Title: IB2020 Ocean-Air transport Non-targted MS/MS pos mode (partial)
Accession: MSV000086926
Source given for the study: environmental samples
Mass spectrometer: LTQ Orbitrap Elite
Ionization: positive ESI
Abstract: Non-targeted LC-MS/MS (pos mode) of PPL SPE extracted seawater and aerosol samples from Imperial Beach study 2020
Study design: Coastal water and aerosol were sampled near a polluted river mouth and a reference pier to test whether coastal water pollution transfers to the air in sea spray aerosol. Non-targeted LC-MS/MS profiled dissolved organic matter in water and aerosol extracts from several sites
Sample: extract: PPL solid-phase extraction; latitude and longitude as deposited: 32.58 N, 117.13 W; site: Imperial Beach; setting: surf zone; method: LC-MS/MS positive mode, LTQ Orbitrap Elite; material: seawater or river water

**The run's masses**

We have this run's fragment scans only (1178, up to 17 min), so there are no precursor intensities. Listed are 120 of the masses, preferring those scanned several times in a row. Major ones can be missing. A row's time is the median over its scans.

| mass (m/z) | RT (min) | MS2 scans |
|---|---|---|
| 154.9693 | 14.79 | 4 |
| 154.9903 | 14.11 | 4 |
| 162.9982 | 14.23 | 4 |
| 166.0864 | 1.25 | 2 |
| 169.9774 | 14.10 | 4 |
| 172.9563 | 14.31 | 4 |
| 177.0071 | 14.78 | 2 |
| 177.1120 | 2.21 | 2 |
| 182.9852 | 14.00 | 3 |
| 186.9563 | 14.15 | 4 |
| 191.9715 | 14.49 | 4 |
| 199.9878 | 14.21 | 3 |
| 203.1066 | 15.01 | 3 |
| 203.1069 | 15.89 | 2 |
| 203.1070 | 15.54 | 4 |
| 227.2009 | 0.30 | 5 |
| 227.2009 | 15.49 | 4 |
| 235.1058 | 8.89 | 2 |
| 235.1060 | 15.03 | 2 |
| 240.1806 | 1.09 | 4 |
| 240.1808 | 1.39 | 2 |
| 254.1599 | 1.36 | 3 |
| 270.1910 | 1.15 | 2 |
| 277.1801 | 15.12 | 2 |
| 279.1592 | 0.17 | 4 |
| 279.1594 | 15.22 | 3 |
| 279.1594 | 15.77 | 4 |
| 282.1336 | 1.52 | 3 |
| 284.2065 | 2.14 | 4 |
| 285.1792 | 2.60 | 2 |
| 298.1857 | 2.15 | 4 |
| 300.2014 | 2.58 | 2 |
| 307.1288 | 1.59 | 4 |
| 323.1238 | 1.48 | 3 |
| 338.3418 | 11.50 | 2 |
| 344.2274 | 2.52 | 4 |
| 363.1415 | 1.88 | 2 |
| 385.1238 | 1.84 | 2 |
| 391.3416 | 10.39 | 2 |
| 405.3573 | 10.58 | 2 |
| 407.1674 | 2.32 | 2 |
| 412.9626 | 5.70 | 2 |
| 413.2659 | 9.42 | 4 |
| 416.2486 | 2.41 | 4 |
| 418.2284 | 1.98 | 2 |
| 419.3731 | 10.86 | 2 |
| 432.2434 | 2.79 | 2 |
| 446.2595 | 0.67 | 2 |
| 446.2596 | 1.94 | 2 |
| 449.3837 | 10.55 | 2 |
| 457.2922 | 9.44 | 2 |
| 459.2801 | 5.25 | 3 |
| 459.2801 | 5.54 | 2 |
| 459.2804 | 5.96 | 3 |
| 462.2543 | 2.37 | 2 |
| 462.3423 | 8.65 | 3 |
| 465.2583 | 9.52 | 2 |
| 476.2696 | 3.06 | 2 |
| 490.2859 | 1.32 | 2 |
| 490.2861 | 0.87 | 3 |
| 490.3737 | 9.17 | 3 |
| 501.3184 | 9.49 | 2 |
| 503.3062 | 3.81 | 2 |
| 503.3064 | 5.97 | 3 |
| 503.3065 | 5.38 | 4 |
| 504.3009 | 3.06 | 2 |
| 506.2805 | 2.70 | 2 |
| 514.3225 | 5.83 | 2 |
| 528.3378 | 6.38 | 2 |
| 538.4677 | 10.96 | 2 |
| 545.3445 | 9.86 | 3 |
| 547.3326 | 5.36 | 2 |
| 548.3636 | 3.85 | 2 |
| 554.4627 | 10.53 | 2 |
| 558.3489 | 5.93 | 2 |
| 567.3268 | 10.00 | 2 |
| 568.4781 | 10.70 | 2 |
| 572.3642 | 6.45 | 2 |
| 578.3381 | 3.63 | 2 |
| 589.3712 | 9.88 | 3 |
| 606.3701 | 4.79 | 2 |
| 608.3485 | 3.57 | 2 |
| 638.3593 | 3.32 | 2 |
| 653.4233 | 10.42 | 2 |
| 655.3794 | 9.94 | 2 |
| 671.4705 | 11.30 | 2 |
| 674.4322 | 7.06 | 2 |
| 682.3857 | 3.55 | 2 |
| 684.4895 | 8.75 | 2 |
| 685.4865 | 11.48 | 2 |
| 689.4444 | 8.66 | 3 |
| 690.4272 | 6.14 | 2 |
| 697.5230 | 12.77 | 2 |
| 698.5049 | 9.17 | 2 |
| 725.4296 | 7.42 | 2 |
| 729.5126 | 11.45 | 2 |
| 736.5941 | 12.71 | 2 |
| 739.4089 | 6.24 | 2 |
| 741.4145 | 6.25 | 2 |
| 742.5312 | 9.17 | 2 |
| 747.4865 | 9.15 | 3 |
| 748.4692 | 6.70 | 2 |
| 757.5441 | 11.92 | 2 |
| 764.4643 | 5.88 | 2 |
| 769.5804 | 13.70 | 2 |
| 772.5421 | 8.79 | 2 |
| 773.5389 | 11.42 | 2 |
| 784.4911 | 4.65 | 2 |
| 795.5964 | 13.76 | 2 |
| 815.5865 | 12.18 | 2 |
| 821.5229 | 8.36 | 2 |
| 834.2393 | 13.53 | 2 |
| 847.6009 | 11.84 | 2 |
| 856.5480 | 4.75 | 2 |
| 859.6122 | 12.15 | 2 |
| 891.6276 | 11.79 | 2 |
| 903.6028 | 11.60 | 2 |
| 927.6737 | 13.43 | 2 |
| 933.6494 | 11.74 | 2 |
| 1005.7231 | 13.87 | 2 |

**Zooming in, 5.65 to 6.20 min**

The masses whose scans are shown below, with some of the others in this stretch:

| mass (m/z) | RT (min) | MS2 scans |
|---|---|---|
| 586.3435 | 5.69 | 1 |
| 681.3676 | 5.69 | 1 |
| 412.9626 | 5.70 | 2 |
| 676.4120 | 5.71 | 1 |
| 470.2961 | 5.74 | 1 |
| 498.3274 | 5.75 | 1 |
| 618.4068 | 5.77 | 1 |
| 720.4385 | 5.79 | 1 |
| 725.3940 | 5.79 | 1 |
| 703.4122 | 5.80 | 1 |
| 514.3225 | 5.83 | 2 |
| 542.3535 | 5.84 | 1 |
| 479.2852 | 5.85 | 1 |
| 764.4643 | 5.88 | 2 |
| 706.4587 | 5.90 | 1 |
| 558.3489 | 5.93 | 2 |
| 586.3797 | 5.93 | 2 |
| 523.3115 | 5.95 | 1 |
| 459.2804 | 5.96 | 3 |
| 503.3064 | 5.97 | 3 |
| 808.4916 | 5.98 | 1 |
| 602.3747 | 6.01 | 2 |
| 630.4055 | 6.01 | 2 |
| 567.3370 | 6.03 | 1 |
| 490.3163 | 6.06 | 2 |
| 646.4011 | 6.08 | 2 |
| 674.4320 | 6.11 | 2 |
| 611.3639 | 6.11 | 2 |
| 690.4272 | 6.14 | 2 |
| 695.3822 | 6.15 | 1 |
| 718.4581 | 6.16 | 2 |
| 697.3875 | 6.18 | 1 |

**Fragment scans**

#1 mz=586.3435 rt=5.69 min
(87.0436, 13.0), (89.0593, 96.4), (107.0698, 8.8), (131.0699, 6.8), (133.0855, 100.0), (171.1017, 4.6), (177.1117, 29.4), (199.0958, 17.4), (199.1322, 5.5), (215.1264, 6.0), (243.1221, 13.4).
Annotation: C26H52NO13+; most likely C26H48O13 as [M+NH4]+. No structure assigned.
Assigned peaks: 243.1221 = C12H19O5+ | 215.1264 = C11H19O4+ | 199.1322 = C11H19O3+ | 199.0958 = C10H15O4+ | 177.1117 = C8H17O4+ | 171.1017 = C9H15O3+ | 131.0699 = C6H11O3+ | 107.0698 = C4H11O3+ | 89.0593 = C4H9O2+ | 87.0436 = C4H7O2+

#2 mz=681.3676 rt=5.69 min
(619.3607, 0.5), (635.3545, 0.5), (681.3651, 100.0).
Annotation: The ion is C30H58NaO15+. This ion alone may not settle the call.

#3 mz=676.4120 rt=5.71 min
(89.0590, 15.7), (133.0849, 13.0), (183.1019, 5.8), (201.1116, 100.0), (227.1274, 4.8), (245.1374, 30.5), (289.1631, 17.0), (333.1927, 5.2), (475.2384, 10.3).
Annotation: C30H62NO15+; most likely C30H58O15 as [M+NH4]+. No structure assigned.
Ranked candidates for C30H58O15 [M+NH4]+: 0.07 O=C(O)CCCCCCC(=O)OCCOCCOCCOCCOCCOCCOCCOCCOCCOCCOCCO (in silico) | 0.04 O=C(CCCCCCC(=O)OCCOCCOCCOCCOCCOCCO)OCCOCCOCCOCCOCCO (in silico) | 0.89 none of these
Assigned peaks: 289.1631 = C14H25O6+ | 245.1374 = C12H21O5+ | 227.1274 = C12H19O4+ | 201.1116 = C10H17O4+ | 89.0590 = C4H9O2+

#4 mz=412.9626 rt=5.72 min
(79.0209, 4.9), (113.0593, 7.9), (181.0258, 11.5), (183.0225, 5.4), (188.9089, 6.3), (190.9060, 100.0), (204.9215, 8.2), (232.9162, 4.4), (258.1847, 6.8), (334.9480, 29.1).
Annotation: Likely inorganic or metal-containing ion.

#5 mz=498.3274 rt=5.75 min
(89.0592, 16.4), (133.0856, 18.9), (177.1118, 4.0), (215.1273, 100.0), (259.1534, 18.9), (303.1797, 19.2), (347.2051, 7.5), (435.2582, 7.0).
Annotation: C23H48NO10+; most likely C23H44O10 as [M+NH4]+. No structure assigned.
Assigned peaks: 435.2582 = C21H39O9+ | 259.1534 = C13H23O5+ | 215.1273 = C11H19O4+ | 177.1118 = C8H17O4+ | 89.0592 = C4H9O2+

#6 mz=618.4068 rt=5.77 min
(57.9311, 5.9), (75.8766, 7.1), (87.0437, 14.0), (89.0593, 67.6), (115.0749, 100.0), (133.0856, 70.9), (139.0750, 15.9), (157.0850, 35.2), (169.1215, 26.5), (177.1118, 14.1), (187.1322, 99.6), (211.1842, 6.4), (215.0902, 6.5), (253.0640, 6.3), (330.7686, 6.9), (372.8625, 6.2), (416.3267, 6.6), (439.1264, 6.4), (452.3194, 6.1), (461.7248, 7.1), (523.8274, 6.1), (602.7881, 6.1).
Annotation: C28H60NO13+; most likely C28H56O13 as [M+NH4]+. No structure assigned. Likely class: Fatty Acyls. A better scan would help confirm this.
Ranked candidates for C28H56O13 [M+NH4]+: 0.13 O=C(CCCCCCCO)OCCOCCOCCOCCOCCOCCOCCOCCOCCOCCO (in silico) | 0.03 CCCCCC(O)CC(=O)OCCOCCOCCOCCOCCOCCOCCOCCOCCOCCO (in silico) | 0.84 none of these
Assigned peaks: 452.3194 = C22H46NO8+ | 215.0902 = C10H15O5+ | 187.1322 = C10H19O3+ | 177.1118 = C8H17O4+ | 169.1215 = C10H17O2+ | 157.0850 = C8H13O3+ | 139.0750 = C8H11O2+ | 115.0749 = C6H11O2+ | 89.0593 = C4H9O2+ | 87.0437 = C4H7O2+

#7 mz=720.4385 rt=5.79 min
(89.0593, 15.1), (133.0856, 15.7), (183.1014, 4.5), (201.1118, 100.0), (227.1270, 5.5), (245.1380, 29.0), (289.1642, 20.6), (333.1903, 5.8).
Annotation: C32H66NO16+; most likely C32H62O16 as [M+NH4]+. No structure assigned.
Ranked candidates for C32H62O16 [M+NH4]+: 0.08 O=C(CCCCCCC(=O)OCCOCCOCCOCCOCCOCCO)OCCOCCOCCOCCOCCOCCO (in silico) | 0.08 O=C(O)CCCCCCC(=O)OCCOCCOCCOCCOCCOCCOCCOCCOCCOCCOCCOCCO (in silico) | 0.84 none of these
Assigned peaks: 333.1903 = C16H29O7+ | 289.1642 = C14H25O6+ | 245.1380 = C12H21O5+ | 227.1270 = C12H19O4+ | 201.1118 = C10H17O4+ | 183.1014 = C10H15O3+ | 89.0593 = C4H9O2+

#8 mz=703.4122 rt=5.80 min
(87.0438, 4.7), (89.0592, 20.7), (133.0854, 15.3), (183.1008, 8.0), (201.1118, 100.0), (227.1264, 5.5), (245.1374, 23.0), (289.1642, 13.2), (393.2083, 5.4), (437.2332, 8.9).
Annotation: Elutes with scan 7, and together they fit one molecule, C32H62O16, as [M+NH4]+ there and [M+H]+ here. That would make the ion C32H63O16+.
Ranked candidates for C32H62O16 [M+H]+: 0.14 O=C(CCCCCCC(=O)OCCOCCOCCOCCOCCOCCO)OCCOCCOCCOCCOCCOCCO (in silico) | 0.06 O=C(O)CCCCCCC(=O)OCCOCCOCCOCCOCCOCCOCCOCCOCCOCCOCCOCCO (in silico) | 0.80 none of these
Assigned peaks: 289.1642 = C14H25O6+ | 245.1374 = C12H21O5+ | 227.1264 = C12H19O4+ | 201.1118 = C10H17O4+ | 183.1008 = C10H15O3+ | 89.0592 = C4H9O2+ | 87.0438 = C4H7O2+

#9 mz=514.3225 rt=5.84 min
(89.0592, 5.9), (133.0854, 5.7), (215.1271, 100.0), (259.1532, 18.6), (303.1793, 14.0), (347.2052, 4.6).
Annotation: C23H48NO11+; most likely C23H44O11 as [M+NH4]+. No structure assigned.
Ranked candidates for C23H44O11 [M+NH4]+: 0.15 O=C(O)CCCCCCCC(=O)OCCOCCOCCOCCOCCOCCOCCO (in silico) | 0.07 O=C(CCCCCCCC(=O)OCCOCCOCCOCCO)OCCOCCOCCO (in silico) | 0.78 none of these
Assigned peaks: 259.1532 = C13H23O5+ | 215.1271 = C11H19O4+ | 89.0592 = C4H9O2+

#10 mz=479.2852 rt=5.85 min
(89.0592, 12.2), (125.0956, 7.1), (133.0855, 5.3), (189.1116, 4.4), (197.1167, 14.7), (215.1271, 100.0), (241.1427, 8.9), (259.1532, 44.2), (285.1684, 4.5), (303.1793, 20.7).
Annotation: Comes out with scan 9, and the two masses fit one molecule, C23H44O11, as [M+NH4]+ there and [M+H-H2O]+ here. That would make the ion C23H43O10+.
Ranked candidates for C23H42O10 [M+H]+: 0.22 O=C1CCCCCCCC(=O)OCCOCCOCCOCCOCCOCCOCCO1 (in silico) | 0.78 none of these
Assigned peaks: 303.1793 = C15H27O6+ | 285.1684 = C15H25O5+ | 259.1532 = C13H23O5+ | 241.1427 = C13H21O4+ | 215.1271 = C11H19O4+ | 197.1167 = C11H17O3+ | 189.1116 = C9H17O4+ | 125.0956 = C8H13O+ | 89.0592 = C4H9O2+

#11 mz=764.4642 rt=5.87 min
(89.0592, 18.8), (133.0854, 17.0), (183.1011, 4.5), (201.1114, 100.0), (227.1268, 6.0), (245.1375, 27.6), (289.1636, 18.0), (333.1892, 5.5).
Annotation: C34H70NO17+; most likely C34H66O17 as [M+NH4]+. No structure assigned.
Ranked candidates for C34H66O17 [M+NH4]+: 0.15 O=C(O)CCCCCCC(=O)OCCOCCOCCOCCOCCOCCOCCOCCOCCOCCOCCOCCOCCO (in silico) | 0.85 none of these
Assigned peaks: 333.1892 = C16H29O7+ | 289.1636 = C14H25O6+ | 245.1375 = C12H21O5+ | 227.1268 = C12H19O4+ | 201.1114 = C10H17O4+ | 183.1011 = C10H15O3+ | 89.0592 = C4H9O2+

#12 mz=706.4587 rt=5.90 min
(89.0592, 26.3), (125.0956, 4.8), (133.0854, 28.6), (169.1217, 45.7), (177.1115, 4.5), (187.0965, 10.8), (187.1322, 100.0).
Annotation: C32H68NO15+; most likely C32H64O15 as [M+NH4]+. No structure assigned. Likely class: Fatty Acyls.
Ranked candidates for C32H64O15 [M+NH4]+: 0.19 O=C(CCCCCCCO)OCCOCCOCCOCCOCCOCCOCCOCCOCCOCCOCCOCCO (in silico) | 0.81 none of these
Assigned peaks: 187.1322 = C10H19O3+ | 187.0965 = C9H15O4+ | 177.1115 = C8H17O4+ | 169.1217 = C10H17O2+ | 125.0956 = C8H13O+ | 89.0592 = C4H9O2+

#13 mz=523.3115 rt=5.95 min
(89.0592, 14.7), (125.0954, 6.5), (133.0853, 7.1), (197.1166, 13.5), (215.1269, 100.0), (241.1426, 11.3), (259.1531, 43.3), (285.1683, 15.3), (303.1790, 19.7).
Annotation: Ion formula probably C25H47O11+. This ion alone may not settle the call.
Assigned peaks: 303.1790 = C15H27O6+ | 285.1683 = C15H25O5+ | 259.1531 = C13H23O5+ | 241.1426 = C13H21O4+ | 215.1269 = C11H19O4+ | 197.1166 = C11H17O3+ | 125.0954 = C8H13O+ | 89.0592 = C4H9O2+

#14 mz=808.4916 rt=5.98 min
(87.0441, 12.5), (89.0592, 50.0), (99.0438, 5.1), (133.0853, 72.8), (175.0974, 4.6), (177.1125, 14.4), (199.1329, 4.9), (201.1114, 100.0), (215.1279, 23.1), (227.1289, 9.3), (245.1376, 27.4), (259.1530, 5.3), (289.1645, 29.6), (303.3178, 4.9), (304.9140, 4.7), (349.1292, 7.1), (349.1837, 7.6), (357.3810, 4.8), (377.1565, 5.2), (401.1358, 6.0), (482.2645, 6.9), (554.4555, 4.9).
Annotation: C36H74NO18+; most likely C36H70O18 as [M+NH4]+. No structure assigned.
Ranked candidates for C36H70O18 [M+NH4]+: 0.15 O=C(O)CCCCCCC(=O)OCCOCCOCCOCCOCCOCCOCCOCCOCCOCCOCCOCCOCCOCCO (in silico) | 0.05 O=C(CCCCCCC(=O)OCCOCCOCCOCCOCCOCCOCCO)OCCOCCOCCOCCOCCOCCOCCO (in silico) | 0.80 none of these
Assigned peaks: 401.1358 = C25H21O5+ | 377.1565 = C20H25O7+ | 349.1837 = C16H29O8+ | 259.1530 = C13H23O5+ | 245.1376 = C12H21O5+ | 201.1114 = C10H17O4+ | 199.1329 = C11H19O3+ | 99.0438 = C5H7O2+ | 89.0592 = C4H9O2+ | 87.0441 = C4H7O2+

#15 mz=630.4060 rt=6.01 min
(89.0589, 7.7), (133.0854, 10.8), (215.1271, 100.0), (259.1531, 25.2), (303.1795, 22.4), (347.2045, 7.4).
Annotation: C29H60NO13+; most likely C29H56O13 as [M+NH4]+. No structure assigned.
Assigned peaks: 303.1795 = C15H27O6+ | 259.1531 = C13H23O5+ | 215.1271 = C11H19O4+ | 89.0589 = C4H9O2+

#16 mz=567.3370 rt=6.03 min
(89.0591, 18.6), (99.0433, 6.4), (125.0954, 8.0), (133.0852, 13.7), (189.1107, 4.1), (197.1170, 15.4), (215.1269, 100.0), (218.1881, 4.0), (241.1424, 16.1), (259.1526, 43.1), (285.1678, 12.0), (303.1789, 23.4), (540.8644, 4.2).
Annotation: C27H51O12+; most likely C27H50O12 as [M+H]+. No structure assigned.
Assigned peaks: 303.1789 = C15H27O6+ | 285.1678 = C15H25O5+ | 259.1526 = C13H23O5+ | 241.1424 = C13H21O4+ | 215.1269 = C11H19O4+ | 197.1170 = C11H17O3+ | 189.1107 = C9H17O4+ | 125.0954 = C8H13O+ | 99.0433 = C5H7O2+ | 89.0591 = C4H9O2+

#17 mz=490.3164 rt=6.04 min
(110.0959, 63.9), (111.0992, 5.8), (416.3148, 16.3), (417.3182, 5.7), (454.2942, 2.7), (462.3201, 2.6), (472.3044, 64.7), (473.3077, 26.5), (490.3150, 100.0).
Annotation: Ion formula probably C28H44NO6+.
Ranked candidates for C28H43NO6 [M+H]+: 0.18 Borrelidin, CC1CC(C)CC(C)C(O)C(C#N)=CC=CCC(C2CCCC2C(=O)O)OC(=O)CC(O)C(C)C1 | 0.82 none of these
Assigned peaks: 490.3150 = C28H44NO6+ (precursor) | 472.3044 = C28H42NO5+ (loss of H2O) | 462.3201 = C27H44NO5+ (loss of CO) | 454.2942 = C28H40NO4+ (loss of 2 H2O) | 416.3148 = C26H42NO3+ (loss of C2H2O3) | 110.0959 = C7H12N+

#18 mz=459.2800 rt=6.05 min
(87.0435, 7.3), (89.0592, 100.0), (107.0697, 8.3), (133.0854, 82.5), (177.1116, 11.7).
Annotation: Likely decaethylene glycol, OCCOCCOCCOCCOCCOCCOCCOCCOCCOCCO or a close isomer (C20H42O11, [M+H]+). Likely class: Organooxygen compounds.
Ranked candidates for C20H42O11 [M+H]+: 0.46 decaethylene glycol, OCCOCCOCCOCCOCCOCCOCCOCCOCCOCCO | 0.54 none of these
Assigned peaks: 177.1116 = C8H17O4+ | 107.0697 = C4H11O3+ | 89.0592 = C4H9O2+ | 87.0435 = C4H7O2+

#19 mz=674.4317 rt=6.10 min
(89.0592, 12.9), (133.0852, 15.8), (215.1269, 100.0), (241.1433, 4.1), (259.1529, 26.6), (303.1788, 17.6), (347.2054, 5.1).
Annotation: C31H64NO14+; most likely C31H60O14 as [M+NH4]+. No structure assigned.
Assigned peaks: 347.2054 = C17H31O7+ | 303.1788 = C15H27O6+ | 259.1529 = C13H23O5+ | 241.1433 = C13H21O4+ | 215.1269 = C11H19O4+ | 89.0592 = C4H9O2+

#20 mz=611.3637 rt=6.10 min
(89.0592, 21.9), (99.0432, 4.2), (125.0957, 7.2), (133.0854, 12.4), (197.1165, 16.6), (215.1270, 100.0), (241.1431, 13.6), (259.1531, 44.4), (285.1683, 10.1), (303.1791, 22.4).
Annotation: Ion formula probably C29H55O13+.
Assigned peaks: 303.1791 = C15H27O6+ | 285.1683 = C15H25O5+ | 259.1531 = C13H23O5+ | 241.1431 = C13H21O4+ | 215.1270 = C11H19O4+ | 197.1165 = C11H17O3+ | 125.0957 = C8H13O+ | 99.0432 = C5H7O2+ | 89.0592 = C4H9O2+

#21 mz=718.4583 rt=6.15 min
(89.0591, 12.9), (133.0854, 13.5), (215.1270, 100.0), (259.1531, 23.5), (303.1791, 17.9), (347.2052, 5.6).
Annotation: C33H68NO15+; most likely C33H64O15 as [M+NH4]+. No structure assigned.
Assigned peaks: 347.2052 = C17H31O7+ | 303.1791 = C15H27O6+ | 259.1531 = C13H23O5+ | 215.1270 = C11H19O4+ | 89.0591 = C4H9O2+

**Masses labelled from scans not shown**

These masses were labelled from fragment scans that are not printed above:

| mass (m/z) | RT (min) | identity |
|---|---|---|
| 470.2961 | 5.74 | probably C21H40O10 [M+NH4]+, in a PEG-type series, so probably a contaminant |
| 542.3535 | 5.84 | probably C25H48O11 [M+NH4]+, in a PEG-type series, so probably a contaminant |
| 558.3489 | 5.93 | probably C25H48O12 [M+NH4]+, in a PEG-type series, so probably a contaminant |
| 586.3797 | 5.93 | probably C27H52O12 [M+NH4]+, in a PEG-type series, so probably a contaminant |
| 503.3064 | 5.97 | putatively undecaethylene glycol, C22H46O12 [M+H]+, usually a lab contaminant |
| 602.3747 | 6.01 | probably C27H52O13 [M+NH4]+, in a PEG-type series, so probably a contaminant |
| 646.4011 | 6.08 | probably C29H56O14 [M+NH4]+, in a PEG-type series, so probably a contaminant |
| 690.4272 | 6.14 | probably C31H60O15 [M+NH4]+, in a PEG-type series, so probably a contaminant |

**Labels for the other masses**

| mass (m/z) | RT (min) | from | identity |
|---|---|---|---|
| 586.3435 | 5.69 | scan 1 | probably C26H48O13 [M+NH4]+ |
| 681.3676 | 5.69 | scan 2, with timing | probably [M+Na]+ of the molecule that gives 676.4120 (C30H58O15), in a PEG-type series, so probably a contaminant |
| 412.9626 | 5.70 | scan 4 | probably an inorganic or metal-containing ion |
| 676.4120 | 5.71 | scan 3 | probably C30H58O15 [M+NH4]+, in a PEG-type series, so probably a contaminant |
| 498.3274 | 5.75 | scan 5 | probably C23H44O10 [M+NH4]+, in a PEG-type series, so probably a contaminant |
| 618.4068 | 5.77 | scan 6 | probably C28H56O13 [M+NH4]+ |
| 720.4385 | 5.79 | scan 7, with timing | probably [M+NH4]+ of the molecule that gives 703.4122 (C32H62O16) |
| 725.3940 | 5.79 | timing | probably [M+Na]+ of the molecule that gives 703.4122 (C32H62O16) |
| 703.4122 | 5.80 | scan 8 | probably C32H62O16 [M+H]+ |
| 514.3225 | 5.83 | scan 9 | probably C23H44O11 [M+NH4]+, in a PEG-type series, so probably a contaminant |
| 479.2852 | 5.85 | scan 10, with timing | probably [M+H-H2O]+ of the molecule that gives 514.3225 (C23H44O11), in a PEG-type series, so probably a contaminant |
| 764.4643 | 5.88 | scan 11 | probably C34H66O17 [M+NH4]+, in a PEG-type series, so probably a contaminant |
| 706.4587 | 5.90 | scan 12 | probably C32H64O15 [M+NH4]+ |
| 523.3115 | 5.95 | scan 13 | tentatively C25H47O11+ |
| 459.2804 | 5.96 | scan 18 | likely decaethylene glycol or an isomer, C20H42O11 [M+H]+, usually a lab contaminant |
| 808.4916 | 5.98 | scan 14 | probably C36H70O18 [M+NH4]+, in a PEG-type series, so probably a contaminant |
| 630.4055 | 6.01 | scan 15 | probably C29H56O13 [M+NH4]+, in a PEG-type series, so probably a contaminant |
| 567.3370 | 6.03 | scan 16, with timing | probably [M+H-H2O]+ of the molecule that gives 602.3747 (C27H52O13), in a PEG-type series, so probably a contaminant |
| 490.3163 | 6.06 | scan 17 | tentatively C28H44NO6+ |
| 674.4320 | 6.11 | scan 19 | probably C31H60O14 [M+NH4]+, in a PEG-type series, so probably a contaminant |
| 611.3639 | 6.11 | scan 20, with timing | probably [M+H-H2O]+ of the molecule that gives 646.4011 (C29H56O14), in a PEG-type series, so probably a contaminant |
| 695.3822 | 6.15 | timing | probably [M+Na]+ of the molecule that gives 690.4272 (C31H60O15), in a PEG-type series, so probably a contaminant |
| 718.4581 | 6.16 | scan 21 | probably C33H64O15 [M+NH4]+, in a PEG-type series, so probably a contaminant |
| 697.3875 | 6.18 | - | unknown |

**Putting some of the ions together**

- At 5.71 min, 2 masses probably come from one molecule, C30H58O15, in a PEG-type series, so probably a contaminant: 676.4120 [M+NH4]+ and 681.3676 [M+Na]+.
- At 5.80 min, 3 masses probably come from one molecule, C32H62O16: 703.4122 [M+H]+, 725.3940 [M+Na]+ and 720.4385 [M+NH4]+.
- At 5.83 min, 2 masses probably come from one molecule, C23H44O11, in a PEG-type series, so probably a contaminant: 514.3225 [M+NH4]+ and 479.2852 [M+H-H2O]+.
- At 6.01 min, 2 masses probably come from one molecule, C27H52O13, in a PEG-type series, so probably a contaminant: 602.3747 [M+NH4]+ and 567.3370 [M+H-H2O]+.
- At 6.08 min, 2 masses probably come from one molecule, C29H56O14, in a PEG-type series, so probably a contaminant: 646.4011 [M+NH4]+ and 611.3639 [M+H-H2O]+.
- At 6.14 min, 2 masses probably come from one molecule, C31H60O15, in a PEG-type series, so probably a contaminant: 690.4272 [M+NH4]+ and 695.3822 [M+Na]+.